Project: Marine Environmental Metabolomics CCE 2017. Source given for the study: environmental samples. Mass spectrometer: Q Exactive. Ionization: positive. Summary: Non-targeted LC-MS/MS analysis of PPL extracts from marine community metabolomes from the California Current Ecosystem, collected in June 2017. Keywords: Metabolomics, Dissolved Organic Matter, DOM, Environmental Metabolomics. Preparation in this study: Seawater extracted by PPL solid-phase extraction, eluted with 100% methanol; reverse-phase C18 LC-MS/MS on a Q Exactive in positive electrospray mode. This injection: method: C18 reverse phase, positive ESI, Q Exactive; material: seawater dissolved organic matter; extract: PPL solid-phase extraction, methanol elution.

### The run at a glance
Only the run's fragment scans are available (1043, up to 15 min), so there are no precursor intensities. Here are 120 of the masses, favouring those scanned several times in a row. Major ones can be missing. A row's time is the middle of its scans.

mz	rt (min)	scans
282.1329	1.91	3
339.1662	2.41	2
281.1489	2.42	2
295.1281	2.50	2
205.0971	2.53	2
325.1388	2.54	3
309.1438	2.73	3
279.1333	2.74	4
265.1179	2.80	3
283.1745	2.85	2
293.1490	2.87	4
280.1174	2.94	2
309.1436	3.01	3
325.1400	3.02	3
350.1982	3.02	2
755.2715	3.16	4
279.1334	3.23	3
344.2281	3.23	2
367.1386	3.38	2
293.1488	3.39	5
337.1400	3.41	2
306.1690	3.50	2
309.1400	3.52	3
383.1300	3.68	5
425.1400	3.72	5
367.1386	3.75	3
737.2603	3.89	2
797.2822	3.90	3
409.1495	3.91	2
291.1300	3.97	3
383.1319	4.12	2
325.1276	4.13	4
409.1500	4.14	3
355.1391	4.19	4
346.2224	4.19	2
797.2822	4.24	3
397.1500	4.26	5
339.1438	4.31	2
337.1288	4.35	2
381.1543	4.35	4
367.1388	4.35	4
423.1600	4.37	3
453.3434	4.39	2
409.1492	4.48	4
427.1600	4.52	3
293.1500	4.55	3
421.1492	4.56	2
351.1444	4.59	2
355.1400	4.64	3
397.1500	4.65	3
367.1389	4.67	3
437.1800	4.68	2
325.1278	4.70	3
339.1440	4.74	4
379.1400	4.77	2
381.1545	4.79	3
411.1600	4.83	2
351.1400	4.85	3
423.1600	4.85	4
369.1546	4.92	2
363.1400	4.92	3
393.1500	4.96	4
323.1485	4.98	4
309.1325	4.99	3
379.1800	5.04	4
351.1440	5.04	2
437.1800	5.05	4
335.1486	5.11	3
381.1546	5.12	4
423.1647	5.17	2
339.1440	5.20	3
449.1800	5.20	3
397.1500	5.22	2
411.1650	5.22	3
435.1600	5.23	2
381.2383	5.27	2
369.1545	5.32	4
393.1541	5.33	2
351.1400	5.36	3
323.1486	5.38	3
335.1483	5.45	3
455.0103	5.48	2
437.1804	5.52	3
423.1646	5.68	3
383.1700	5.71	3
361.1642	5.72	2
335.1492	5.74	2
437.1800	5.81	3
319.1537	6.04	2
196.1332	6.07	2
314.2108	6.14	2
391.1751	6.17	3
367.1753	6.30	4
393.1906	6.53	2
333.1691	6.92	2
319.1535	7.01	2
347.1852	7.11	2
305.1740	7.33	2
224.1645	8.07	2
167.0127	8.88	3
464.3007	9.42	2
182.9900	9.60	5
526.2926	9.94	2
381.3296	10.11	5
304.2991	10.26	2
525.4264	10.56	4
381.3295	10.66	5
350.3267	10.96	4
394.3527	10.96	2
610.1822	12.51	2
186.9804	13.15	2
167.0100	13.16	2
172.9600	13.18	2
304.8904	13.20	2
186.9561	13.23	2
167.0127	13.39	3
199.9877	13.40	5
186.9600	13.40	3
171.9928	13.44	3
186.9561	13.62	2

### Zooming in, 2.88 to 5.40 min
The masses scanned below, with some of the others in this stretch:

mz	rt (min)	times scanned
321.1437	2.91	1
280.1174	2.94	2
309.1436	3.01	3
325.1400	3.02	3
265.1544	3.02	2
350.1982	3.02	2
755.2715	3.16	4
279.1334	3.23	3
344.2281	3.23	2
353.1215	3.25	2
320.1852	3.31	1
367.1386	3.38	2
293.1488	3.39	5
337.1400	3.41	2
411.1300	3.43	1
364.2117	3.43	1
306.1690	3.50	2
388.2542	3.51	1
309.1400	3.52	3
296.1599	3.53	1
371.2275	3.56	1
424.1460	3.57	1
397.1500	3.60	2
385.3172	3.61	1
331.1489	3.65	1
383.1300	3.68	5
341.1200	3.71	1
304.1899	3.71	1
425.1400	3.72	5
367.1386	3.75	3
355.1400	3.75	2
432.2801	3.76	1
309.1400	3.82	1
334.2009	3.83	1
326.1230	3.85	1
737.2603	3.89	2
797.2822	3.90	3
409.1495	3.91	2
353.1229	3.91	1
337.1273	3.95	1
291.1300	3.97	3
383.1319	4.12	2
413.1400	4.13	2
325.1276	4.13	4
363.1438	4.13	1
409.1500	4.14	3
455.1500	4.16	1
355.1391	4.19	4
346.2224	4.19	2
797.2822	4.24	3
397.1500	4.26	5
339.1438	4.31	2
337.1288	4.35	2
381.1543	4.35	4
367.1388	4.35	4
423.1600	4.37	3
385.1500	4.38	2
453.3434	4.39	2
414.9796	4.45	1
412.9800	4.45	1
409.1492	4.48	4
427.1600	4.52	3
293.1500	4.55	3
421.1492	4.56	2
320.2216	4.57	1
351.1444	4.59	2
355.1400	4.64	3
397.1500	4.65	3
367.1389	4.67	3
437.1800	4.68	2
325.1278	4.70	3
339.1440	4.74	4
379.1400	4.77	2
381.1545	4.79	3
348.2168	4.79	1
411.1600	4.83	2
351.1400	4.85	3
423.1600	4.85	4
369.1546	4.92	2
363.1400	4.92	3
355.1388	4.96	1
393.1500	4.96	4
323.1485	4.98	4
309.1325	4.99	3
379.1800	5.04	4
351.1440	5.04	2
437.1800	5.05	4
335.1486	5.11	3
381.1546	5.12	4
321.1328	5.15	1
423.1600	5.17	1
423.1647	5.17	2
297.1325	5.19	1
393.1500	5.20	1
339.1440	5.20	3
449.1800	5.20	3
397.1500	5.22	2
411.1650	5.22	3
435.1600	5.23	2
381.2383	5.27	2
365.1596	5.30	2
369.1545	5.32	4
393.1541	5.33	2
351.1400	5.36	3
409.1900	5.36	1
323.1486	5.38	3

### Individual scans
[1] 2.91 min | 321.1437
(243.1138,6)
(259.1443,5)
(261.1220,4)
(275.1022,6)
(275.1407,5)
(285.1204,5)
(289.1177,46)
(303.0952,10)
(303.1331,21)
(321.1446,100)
Composition C16H21N2O5+; not identified further.
Peaks: 243.1138 C14H15N2O2+ (C2H6O3 lost); 259.1443 C15H19N2O2+ (CH2O3 lost); 275.1022 C14H15N2O4+ (C2H6O lost); 289.1177 C15H17N2O4+ (CH4O lost); 303.1331 C16H19N2O4+ (H2O lost); 321.1446 C16H21N2O5+ precursor

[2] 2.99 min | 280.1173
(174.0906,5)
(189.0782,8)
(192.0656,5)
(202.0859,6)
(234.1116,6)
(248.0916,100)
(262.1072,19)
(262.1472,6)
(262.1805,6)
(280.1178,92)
Composition C14H18NO5+; not identified further.
Peaks: 174.0906 C11H12NO+ (C3H6O4 lost); 192.0656 C10H10NO3+ (C4H8O2 lost); 202.0859 C12H12NO2+ (C2H6O3 lost); 234.1116 C13H16NO3+ (CH2O2 lost); 248.0916 C13H14NO4+ (CH4O lost); 262.1072 C14H16NO4+ (H2O lost); 280.1178 C14H18NO5+ precursor

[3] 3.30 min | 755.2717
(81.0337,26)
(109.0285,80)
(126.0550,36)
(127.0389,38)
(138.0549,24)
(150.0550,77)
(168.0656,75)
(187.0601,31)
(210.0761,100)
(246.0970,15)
Best ion formula, uncertain: C30H47N2O20+.
Peaks: 81.0337 C5H5O+; 109.0285 C6H5O2+; 126.0550 C6H8NO2+; 127.0389 C6H7O3+; 138.0549 C7H8NO2+; 150.0550 C8H8NO2+; 168.0656 C8H10NO3+; 187.0601 C8H11O5+; 210.0761 C10H12NO4+; 246.0970 C10H16NO6+

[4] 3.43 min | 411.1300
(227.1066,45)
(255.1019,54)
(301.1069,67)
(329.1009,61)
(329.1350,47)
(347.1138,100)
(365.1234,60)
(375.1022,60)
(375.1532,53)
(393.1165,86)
Precursor loses HCl to 375.1532, CH2O2 + H2O to 347.1138.

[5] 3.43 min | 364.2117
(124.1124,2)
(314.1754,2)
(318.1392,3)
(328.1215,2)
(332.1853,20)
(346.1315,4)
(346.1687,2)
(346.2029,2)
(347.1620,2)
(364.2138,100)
Best ion formula, uncertain: C20H30NO5+.
Peaks: 124.1124 C8H14N+; 314.1754 C19H24NO3+; 332.1853 C19H26NO4+ (CH4O lost); 346.2029 C20H28NO4+ (H2O lost); 364.2138 C20H30NO5+ precursor

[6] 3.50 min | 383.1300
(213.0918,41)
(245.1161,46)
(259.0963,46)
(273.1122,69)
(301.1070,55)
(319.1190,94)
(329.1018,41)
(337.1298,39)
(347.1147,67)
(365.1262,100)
Reads as calcium adduct ion (CaC18H28O4Cl+).

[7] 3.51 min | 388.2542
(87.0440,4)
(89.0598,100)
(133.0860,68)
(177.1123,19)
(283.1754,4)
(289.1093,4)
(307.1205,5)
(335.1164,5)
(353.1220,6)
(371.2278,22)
Likely Octaethylene glycol, OCCOCCOCCOCCOCCOCCOCCOCCO (C16H34O9, [M+NH4]+). Likely class: Organooxygen compounds.
Chance of each structure for C16H34O9 [M+NH4]+: Octaethylene glycol, OCCOCCOCCOCCOCCOCCOCCOCCO 0.90; something else 0.10
Peaks: 89.0598 C4H9O2+ (*CCOCCO); 133.0860 C6H13O3+ (*CCOCCOCCO); 177.1123 C8H17O4+ (*CCOCCOCCOCCO); 371.2278 C16H35O9+ (NH3 lost)

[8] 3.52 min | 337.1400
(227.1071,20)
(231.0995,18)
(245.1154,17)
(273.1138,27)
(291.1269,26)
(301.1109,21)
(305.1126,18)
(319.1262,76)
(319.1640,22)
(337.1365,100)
No annotation.

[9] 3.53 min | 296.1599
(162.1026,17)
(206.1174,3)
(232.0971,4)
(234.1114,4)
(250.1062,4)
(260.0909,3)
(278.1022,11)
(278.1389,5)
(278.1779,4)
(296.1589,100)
Low-mass fragments fit 162.1026 C9H12N3+.

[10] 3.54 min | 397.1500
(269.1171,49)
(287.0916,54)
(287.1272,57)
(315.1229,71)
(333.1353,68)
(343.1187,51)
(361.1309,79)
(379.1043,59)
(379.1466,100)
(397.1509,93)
Ion C19H25O9+, likely [M+H]+ of C19H24O9; structure open.
Peaks: 269.1171 C17H17O3+; 287.0916 C16H15O5+; 287.1272 C17H19O4+ (C2H6O5 lost); 315.1229 C18H19O5+; 343.1187 C19H19O6+ (3 H2O lost); 397.1509 C19H25O9+ precursor

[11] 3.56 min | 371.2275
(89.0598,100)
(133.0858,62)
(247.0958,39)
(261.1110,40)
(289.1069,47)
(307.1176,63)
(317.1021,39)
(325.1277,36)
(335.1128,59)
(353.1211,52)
Comes out with scan 7, and together they fit one molecule, C16H34O9, as [M+NH4]+ there and [M+H]+ here. The ion is then C16H35O9+.

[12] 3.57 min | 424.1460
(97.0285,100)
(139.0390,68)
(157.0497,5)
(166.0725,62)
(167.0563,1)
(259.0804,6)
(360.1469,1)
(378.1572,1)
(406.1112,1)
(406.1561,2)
Candidate ion formulas, none certain: C17H22N5O8+ 0.56. Top candidate: [M+H]+ of C17H21N5O8. Under C17H22N5O8+: assigned product ions: 166.0725 C6H8N5O+, 157.0497 C7H9O4+, 139.0390 C7H7O3+, 97.0285 C5H5O2+.

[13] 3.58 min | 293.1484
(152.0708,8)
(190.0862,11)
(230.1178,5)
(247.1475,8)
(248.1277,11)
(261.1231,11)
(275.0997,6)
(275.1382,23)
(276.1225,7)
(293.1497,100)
Ion C15H21N2O4+, likely [M+H]+ of C15H20N2O4; structure open.
Chance of each structure for C15H20N2O4 [M+H]+: Bripiodionen, CC(C)C1OC(=C2C(=O)C(CC(N)=O)N=C2O)C=CC1C 0.06; Epiderstatin, CC1CC(C)C(O)=NC1=CC(=O)CC1CC(=O)N=C(O)C1 0.05; something else 0.89
Peaks: 152.0708 C8H10NO2+ (C7H11NO2 lost); 190.0862 C11H12NO2+ (C4H9NO2 lost); 230.1178 C14H16NO2+ (CH5NO2 lost); 248.1277 C14H18NO3+ (CH3NO lost); 261.1231 C14H17N2O3+ (CH4O lost); 275.1382 C15H19N2O3+ (H2O lost); 276.1225 C15H18NO4+ (NH3 lost); 293.1497 C15H21N2O4+ precursor

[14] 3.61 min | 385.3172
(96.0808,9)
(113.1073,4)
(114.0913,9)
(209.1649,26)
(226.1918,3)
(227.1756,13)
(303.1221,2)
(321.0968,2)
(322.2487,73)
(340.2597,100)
Candidate ion formulas, none certain: C20H41N4O3+ 0.72. Top candidate: [M+H]+ of C20H40N4O3. Under C20H41N4O3+: assigned ions: 340.2597 C18H34N3O3+, 322.2487 C18H32N3O2+, 227.1756 C12H23N2O2+, 209.1649 C12H21N2O+, 114.0913 C6H12NO+, 113.1073 C6H13N2+, 96.0808 C6H10N+. Precursor loses C2H7N to 340.2597.

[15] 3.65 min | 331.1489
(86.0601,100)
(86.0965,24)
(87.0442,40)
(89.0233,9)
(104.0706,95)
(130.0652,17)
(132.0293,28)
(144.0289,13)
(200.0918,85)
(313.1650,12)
Ion C14H23N2O7+, likely [M+H]+ of C14H22N2O7; structure open. Likely class: Carboxylic acids and derivatives.
Chance of each structure for C14H22N2O7 [M+H]+: CC(C)CC(NC(=O)C1OC1C(=O)O)C(=O)NCCCC(=O)O (in silico) 0.10; CCC(C)C(NC(=O)C1OC1C(=O)O)C(=O)NCCCC(=O)O (in silico) 0.05; something else 0.85
Peaks: 86.0601 C4H8NO+; 86.0965 C5H12N+; 87.0442 C4H7O2+; 89.0233 C3H5O3+; 104.0706 C4H10NO2+; 130.0652 C9H8N+; 132.0293 C4H6NO4+ (C10H17NO3 lost); 144.0289 C5H6NO4+ (C9H17NO3 lost); 200.0918 C9H14NO4+ (C5H9NO3 lost)

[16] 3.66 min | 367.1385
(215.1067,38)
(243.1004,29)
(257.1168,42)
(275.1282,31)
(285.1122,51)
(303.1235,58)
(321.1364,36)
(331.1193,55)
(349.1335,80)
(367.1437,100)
Precursor loses CH2O2 + H2O to 303.1235.

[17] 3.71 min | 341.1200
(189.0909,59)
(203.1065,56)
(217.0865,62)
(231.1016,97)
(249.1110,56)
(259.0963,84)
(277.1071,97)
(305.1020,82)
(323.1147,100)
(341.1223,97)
Reads as calcium adduct ion (CaC14H25N2O3S+).

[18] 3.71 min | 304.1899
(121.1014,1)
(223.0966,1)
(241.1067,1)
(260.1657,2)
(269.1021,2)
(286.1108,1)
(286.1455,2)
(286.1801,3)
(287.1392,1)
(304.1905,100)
Precursor loses H2O to 286.1801. Low-mass fragments fit 121.1014 C9H13+.

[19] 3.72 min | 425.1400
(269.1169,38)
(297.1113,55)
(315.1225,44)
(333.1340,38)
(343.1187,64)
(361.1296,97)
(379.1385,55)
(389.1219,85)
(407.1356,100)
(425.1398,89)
Reads as calcium adduct ion (CaC15H31NO8S+). A better scan would help confirm this.

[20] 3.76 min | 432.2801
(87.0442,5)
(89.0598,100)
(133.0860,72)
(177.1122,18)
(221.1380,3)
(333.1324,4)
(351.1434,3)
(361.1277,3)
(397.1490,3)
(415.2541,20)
Likely Nonaethylene glycol, OCCOCCOCCOCCOCCOCCOCCOCCOCCO (C18H38O10, [M+NH4]+). Likely class: Organooxygen compounds.
Chance of each structure for C18H38O10 [M+NH4]+: Nonaethylene glycol, OCCOCCOCCOCCOCCOCCOCCOCCOCCO 0.87; something else 0.13
Peaks: 87.0442 C4H7O2+; 89.0598 C4H9O2+ (*CCOCCO); 133.0860 C6H13O3+ (*CCOCCOCCO); 177.1122 C8H17O4+ (*CCOCCOCCOCCO); 415.2541 C18H39O10+ (NH3 lost)

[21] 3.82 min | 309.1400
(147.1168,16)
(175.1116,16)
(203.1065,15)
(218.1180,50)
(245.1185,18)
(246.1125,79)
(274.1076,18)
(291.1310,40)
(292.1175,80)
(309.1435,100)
No annotation.

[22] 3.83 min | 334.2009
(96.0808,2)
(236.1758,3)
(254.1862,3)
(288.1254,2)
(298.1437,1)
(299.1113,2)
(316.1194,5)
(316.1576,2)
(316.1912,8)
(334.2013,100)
Ion C19H28NO4+, likely [M+H]+ of C19H27NO4; structure open.

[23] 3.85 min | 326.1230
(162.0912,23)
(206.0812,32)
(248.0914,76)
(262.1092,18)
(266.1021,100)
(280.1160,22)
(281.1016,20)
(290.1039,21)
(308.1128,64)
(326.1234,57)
Tentatively O=C(O)CCCC(NC(Cc1ccc(O)cc1)C(=O)O)C(=O)O or a related isomer (C15H19NO7, [M+H]+).
Chance of each structure for C15H19NO7 [M+H]+: O=C(O)CCCC(NC(Cc1ccc(O)cc1)C(=O)O)C(=O)O 0.28; CC(=O)OC(C)C(NC(Cc1ccc(O)cc1)C(=O)O)C(=O)O 0.18; something else 0.54
Peaks: 162.0912 C10H12NO+ (C5H8O6 lost); 206.0812 C11H12NO3+ (C4H8O4 lost); 248.0914 C13H14NO4+ (C2H6O3 lost); 266.1021 C13H16NO5+ (C2H4O2 lost); 281.1016 C14H17O6+ (CH3NO lost); 308.1128 C15H18NO6+ (H2O lost); 326.1234 C15H20NO7+ precursor

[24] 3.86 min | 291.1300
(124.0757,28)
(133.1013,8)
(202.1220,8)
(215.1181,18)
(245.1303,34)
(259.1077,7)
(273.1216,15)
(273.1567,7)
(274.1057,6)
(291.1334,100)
Low-mass fragments fit 133.1013 C10H13+, 124.0757 C7H10NO+.

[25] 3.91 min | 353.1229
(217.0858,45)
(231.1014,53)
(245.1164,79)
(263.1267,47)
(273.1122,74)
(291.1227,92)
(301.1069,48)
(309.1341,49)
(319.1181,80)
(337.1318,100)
Ion C17H21O8+, likely [M+H]+ of C17H20O8; structure open. A better scan would help confirm this.
Peaks: 217.0858 C13H13O3+ (C4H8O5 lost); 231.1014 C14H15O3+ (C3H6O5 lost); 245.1164 C15H17O3+ (C2H4O5 lost); 273.1122 C16H17O4+ (CH4O4 lost); 291.1227 C16H19O5+ (CH2O3 lost); 309.1341 C16H21O6+ (CO2 lost)

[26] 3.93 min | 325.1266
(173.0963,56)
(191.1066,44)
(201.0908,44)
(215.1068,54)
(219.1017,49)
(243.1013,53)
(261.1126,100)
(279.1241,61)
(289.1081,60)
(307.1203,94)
Unassigned.

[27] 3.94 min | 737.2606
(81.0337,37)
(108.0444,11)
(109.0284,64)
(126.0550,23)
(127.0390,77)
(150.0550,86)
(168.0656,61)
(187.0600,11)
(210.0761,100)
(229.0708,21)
Candidate ion formulas, none certain: C30H45N2O19+ 0.60. Top candidate: [M+NH4]+ of C30H41NO19. Under C30H45N2O19+: peaks explained: 229.0708 C10H13O6+, 210.0761 C10H12NO4+, 187.0600 C8H11O5+, 168.0656 C8H10NO3+, 150.0550 C8H8NO2+, 127.0390 C6H7O3+, 126.0550 C6H8NO2+, 109.0284 C6H5O2+, 108.0444 C6H6NO+, 81.0337 C5H5O+.

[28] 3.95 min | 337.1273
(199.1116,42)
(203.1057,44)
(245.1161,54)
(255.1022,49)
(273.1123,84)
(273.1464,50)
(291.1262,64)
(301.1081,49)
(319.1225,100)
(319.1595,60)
Best ion formula, uncertain: C17H21O7+.
Peaks: 199.1116 C14H15O+ (C3H6O6 lost); 255.1022 C16H15O3+; 273.1123 C16H17O4+ (CH2O2 + H2O lost); 301.1081 C17H17O5+ (2 H2O lost)

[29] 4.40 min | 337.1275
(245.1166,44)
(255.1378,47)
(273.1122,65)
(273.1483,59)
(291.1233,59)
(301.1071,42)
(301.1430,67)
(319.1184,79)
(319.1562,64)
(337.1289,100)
Composition C17H21O7+; not identified further.
Peaks: 245.1166 C15H17O3+ (C2H4O4 lost); 273.1122 C16H17O4+ (CH2O2 + H2O lost); 291.1233 C16H19O5+ (CH2O2 lost); 301.1071 C17H17O5+ (2 H2O lost); 319.1184 C17H19O6+ (H2O lost); 337.1289 C17H21O7+ precursor

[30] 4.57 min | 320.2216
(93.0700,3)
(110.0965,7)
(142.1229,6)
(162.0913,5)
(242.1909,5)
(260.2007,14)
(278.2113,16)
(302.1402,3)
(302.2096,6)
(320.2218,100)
Composition C19H30NO3+; not identified further.
Peaks: 93.0700 C7H9+; 110.0965 C7H12N+; 142.1229 C8H16NO+ (C11H14O2 lost); 162.0913 C10H12NO+ (C9H18O2 lost); 242.1909 C17H24N+ (C2H6O3 lost); 260.2007 C17H26NO+ (C2H4O2 lost); 278.2113 C17H28NO2+ (C2H2O lost); 320.2218 C19H30NO3+ precursor

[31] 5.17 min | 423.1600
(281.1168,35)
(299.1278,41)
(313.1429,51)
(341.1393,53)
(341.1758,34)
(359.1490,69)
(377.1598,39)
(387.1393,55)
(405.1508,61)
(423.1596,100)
Reads as calcium adduct ion (CaC16H33NO7S+). A better scan would help confirm this.

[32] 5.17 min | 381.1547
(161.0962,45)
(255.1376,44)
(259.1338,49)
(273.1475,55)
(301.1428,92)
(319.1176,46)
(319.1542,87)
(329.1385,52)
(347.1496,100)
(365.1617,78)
Ion C19H25O8+, likely [M+H]+ of C19H24O8; structure open.
Peaks: 161.0962 C11H13O+; 255.1376 C17H19O2+ (C2H6O6 lost); 259.1338 C16H19O3+ (C3H6O5 lost); 301.1428 C18H21O4+ (CH4O4 lost); 319.1176 C17H19O6+ (C2H6O2 lost); 319.1542 C18H23O5+ (CH2O3 lost)

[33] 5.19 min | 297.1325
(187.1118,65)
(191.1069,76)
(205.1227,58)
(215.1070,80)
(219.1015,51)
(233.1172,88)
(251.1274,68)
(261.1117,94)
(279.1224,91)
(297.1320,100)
Ion C15H21O6+, likely [M+H]+ of C15H20O6; structure open.
Peaks: 187.1118 C13H15O+ (C2H6O5 lost); 191.1069 C12H15O2+ (C3H6O4 lost); 205.1227 C13H17O2+ (C2H4O4 lost); 215.1070 C14H15O2+; 219.1015 C13H15O3+ (C2H6O3 lost); 233.1172 C14H17O3+ (CH2O2 + H2O lost); 251.1274 C14H19O4+ (CH2O2 lost); 261.1117 C15H17O4+ (2 H2O lost); 279.1224 C15H19O5+ (H2O lost); 297.1320 C15H21O6+ precursor

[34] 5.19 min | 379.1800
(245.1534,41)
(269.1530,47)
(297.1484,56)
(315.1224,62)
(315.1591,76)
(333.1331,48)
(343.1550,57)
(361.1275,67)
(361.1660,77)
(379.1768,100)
Reads as calcium adduct ion (CaC16H34NO4Cl+).

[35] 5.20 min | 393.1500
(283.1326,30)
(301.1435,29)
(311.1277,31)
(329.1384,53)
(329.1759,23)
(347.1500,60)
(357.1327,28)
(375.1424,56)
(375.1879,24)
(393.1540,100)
Reads as calcium adduct ion (CaC15H31NO6S+).

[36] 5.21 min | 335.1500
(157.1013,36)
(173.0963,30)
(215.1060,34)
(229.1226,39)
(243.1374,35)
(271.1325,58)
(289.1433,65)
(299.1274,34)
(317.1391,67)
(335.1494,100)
Ion C18H23O6+, likely [M+H]+ of C18H22O6; structure open.
Peaks: 157.1013 C12H13+ (C6H10O6 lost); 173.0963 C12H13O+ (C6H10O5 lost); 215.1060 C14H15O2+ (C4H8O4 lost); 229.1226 C15H17O2+ (C3H6O4 lost); 243.1374 C16H19O2+ (C2H4O4 lost); 271.1325 C17H19O3+ (CH2O2 + H2O lost); 289.1433 C17H21O4+ (CH2O2 lost); 299.1274 C18H19O4+ (2 H2O lost); 317.1391 C18H21O5+ (H2O lost); 335.1494 C18H23O6+ precursor

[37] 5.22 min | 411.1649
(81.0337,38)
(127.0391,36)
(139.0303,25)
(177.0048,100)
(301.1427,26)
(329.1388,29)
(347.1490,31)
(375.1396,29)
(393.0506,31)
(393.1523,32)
Ion C20H27O9+, likely [M+H]+ of C20H26O9; structure open.
Chance of each structure for C20H26O9 [M+H]+: Bruceine D, CC1=CC(=O)C(O)C2(C)C1CC1OC(=O)C(O)C3(O)C4(C)OCC13C2C(O)C4O 0.10; something else 0.90
Peaks: 81.0337 C5H5O+; 127.0391 C6H7O3+; 301.1427 C18H21O4+ (C2H6O5 lost); 329.1388 C19H21O5+; 347.1490 C19H23O6+ (CH2O2 + H2O lost)

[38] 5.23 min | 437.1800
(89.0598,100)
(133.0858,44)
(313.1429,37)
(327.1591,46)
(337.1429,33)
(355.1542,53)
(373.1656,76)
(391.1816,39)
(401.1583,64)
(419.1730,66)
Ion C22H29O9+, likely [M+H]+ of C22H28O9; structure open. Likely class: Prenol lipids.
Peaks: 89.0598 C4H9O2+; 133.0858 C6H13O3+; 313.1429 C19H21O4+ (C3H8O5 lost); 327.1591 C20H23O4+ (C2H6O5 lost); 337.1429 C21H21O4+; 355.1542 C21H23O5+; 373.1656 C21H25O6+ (CH2O2 + H2O lost); 401.1583 C22H25O7+ (2 H2O lost)

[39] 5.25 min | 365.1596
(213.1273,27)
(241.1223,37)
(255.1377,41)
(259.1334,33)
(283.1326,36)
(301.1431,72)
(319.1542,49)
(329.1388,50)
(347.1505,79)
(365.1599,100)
Ion C19H25O7+, likely [M+H]+ of C19H24O7; structure open.
Peaks: 213.1273 C15H17O+ (C4H8O6 lost); 241.1223 C16H17O2+ (C3H8O5 lost); 255.1377 C17H19O2+ (C2H6O5 lost); 259.1334 C16H19O3+ (C3H6O4 lost); 283.1326 C18H19O3+; 301.1431 C18H21O4+ (CH2O2 + H2O lost); 319.1542 C18H23O5+ (CH2O2 lost); 329.1388 C19H21O5+ (2 H2O lost); 365.1599 C19H25O7+ precursor

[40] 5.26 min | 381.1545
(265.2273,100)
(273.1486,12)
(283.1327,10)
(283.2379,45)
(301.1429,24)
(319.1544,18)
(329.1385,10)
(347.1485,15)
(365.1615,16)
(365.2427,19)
Reads as calcium adduct ion (CaC13H29N2O8+).

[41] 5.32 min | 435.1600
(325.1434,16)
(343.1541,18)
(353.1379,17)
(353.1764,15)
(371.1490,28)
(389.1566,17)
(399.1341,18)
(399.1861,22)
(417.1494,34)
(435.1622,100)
Reads as calcium adduct ion (CaC17H33NO7S+).

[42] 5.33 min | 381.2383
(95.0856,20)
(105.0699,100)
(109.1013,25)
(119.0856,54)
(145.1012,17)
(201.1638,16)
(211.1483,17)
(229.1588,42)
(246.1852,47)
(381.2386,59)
Candidate ion formulas, none certain: C20H33N2O5+ 0.39. Low-mass fragments fit 145.1012 C11H13+, 119.0856 C9H11+, 109.1013 C8H13+, 105.0699 C8H9+, 95.0856 C7H11+.

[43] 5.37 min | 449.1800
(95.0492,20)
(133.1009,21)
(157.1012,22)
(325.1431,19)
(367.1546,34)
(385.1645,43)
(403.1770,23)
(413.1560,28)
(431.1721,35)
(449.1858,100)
Candidate ion formulas, none certain: C24H25N4O5+ 0.14. Precursor loses CH2O2 + H2O to 385.1645. Low-mass fragments fit 157.1012 C12H13+, 133.1009 C10H13+, 95.0492 C6H7O+.

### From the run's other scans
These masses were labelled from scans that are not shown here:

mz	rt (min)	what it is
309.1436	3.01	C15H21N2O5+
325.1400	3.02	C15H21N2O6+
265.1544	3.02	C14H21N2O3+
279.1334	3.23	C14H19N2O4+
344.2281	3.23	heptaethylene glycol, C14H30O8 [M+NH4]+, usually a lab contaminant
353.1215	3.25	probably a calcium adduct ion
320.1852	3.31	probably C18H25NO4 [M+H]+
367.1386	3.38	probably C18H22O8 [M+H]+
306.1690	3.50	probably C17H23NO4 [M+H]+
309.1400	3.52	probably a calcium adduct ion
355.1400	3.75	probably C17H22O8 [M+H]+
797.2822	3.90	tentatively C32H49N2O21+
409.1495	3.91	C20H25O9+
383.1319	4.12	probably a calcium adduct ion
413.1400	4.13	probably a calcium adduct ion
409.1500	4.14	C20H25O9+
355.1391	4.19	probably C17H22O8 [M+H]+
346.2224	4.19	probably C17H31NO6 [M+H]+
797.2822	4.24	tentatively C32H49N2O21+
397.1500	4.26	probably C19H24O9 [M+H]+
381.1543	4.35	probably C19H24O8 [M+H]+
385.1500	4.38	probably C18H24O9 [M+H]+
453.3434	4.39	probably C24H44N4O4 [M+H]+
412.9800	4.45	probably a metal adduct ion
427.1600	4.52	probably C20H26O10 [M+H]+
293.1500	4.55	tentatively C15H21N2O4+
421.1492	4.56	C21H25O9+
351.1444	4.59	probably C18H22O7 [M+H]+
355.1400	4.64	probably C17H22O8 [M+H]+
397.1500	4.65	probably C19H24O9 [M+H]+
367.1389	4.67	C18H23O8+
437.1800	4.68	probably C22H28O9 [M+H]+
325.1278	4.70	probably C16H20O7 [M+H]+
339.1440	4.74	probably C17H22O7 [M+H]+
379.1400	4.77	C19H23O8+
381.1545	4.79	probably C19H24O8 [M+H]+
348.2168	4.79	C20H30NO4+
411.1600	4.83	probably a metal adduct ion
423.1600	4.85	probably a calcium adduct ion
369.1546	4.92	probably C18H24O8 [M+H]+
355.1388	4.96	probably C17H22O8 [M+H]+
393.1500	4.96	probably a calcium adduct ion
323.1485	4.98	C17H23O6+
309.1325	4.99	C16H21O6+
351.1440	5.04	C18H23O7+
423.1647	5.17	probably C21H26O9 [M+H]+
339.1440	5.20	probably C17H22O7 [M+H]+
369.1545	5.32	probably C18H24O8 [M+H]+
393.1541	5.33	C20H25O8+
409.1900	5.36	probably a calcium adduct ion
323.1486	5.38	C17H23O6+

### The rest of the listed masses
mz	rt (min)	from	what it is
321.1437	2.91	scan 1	C16H21N2O5+
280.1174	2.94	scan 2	C14H18NO5+
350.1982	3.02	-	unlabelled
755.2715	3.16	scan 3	tentatively C30H47N2O20+
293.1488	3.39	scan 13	probably C15H20N2O4 [M+H]+
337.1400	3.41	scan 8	unlabelled
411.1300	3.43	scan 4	unlabelled
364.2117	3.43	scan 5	tentatively C20H30NO5+
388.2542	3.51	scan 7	likely Octaethylene glycol, C16H34O9 [M+NH4]+, usually a lab contaminant
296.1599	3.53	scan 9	unlabelled
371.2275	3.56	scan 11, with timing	probably [M+H]+ of the molecule that gives 388.2542 (likely Octaethylene glycol), usually a lab contaminant
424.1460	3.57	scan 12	unlabelled
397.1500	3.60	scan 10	probably C19H24O9 [M+H]+
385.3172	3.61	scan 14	unlabelled
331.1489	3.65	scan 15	probably C14H22N2O7 [M+H]+
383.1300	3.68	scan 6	probably a calcium adduct ion
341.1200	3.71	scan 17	probably a calcium adduct ion
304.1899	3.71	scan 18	unlabelled
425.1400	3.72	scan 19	probably a calcium adduct ion
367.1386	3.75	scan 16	unlabelled
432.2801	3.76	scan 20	likely Nonaethylene glycol, C18H38O10 [M+NH4]+, usually a lab contaminant
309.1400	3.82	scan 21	unlabelled
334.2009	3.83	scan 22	probably C19H27NO4 [M+H]+
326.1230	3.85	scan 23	tentatively O=C(O)CCCC(NC(Cc1ccc(O)cc1)C(=O)O)C(=O)O or an isomer, C15H19NO7 [M+H]+
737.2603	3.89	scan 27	unlabelled
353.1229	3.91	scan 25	probably C17H20O8 [M+H]+
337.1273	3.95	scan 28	tentatively C17H21O7+
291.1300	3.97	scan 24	unlabelled
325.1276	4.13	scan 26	unlabelled
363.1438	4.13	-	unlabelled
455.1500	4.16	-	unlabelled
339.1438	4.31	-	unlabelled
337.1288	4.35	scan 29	C17H21O7+
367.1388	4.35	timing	probably [M+H-H2O]+ of the molecule that gives 385.1500 (C18H24O9)
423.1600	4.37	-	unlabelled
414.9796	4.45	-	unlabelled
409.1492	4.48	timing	probably [M+H-H2O]+ of the molecule that gives 427.1600 (C20H26O10)
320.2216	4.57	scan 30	C19H30NO3+
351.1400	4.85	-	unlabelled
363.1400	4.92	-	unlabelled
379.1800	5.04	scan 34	probably a calcium adduct ion
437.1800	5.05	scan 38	probably C22H28O9 [M+H]+
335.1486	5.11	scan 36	probably C18H22O6 [M+H]+
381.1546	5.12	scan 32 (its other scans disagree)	probably C19H24O8 [M+H]+
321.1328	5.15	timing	probably [M+H-H2O]+ of the molecule that gives 339.1440 (C17H22O7)
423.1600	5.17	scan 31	probably a calcium adduct ion
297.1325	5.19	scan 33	probably C15H20O6 [M+H]+
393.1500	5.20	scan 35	probably a calcium adduct ion
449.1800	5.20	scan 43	unlabelled
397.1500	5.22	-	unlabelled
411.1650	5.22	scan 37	probably C20H26O9 [M+H]+
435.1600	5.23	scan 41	probably a calcium adduct ion
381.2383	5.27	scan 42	unlabelled
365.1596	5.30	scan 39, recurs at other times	probably C19H24O7 [M+H]+ (perhaps background, or a peak's tail)
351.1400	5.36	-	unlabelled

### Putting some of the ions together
- At 3.51 min, 2 masses probably come from one molecule, likely Octaethylene glycol (C16H34O9), usually a lab contaminant: 388.2542 [M+NH4]+ and 371.2275 [M+H]+.
- At 4.38 min, 2 masses probably come from one molecule, C18H24O9: 385.1500 [M+H]+ and 367.1388 [M+H-H2O]+.
- At 4.52 min, 2 masses probably come from one molecule, C20H26O10: 427.1600 [M+H]+ and 409.1492 [M+H-H2O]+.
- At 5.20 min, 2 masses probably come from one molecule, C17H22O7: 339.1440 [M+H]+ and 321.1328 [M+H-H2O]+.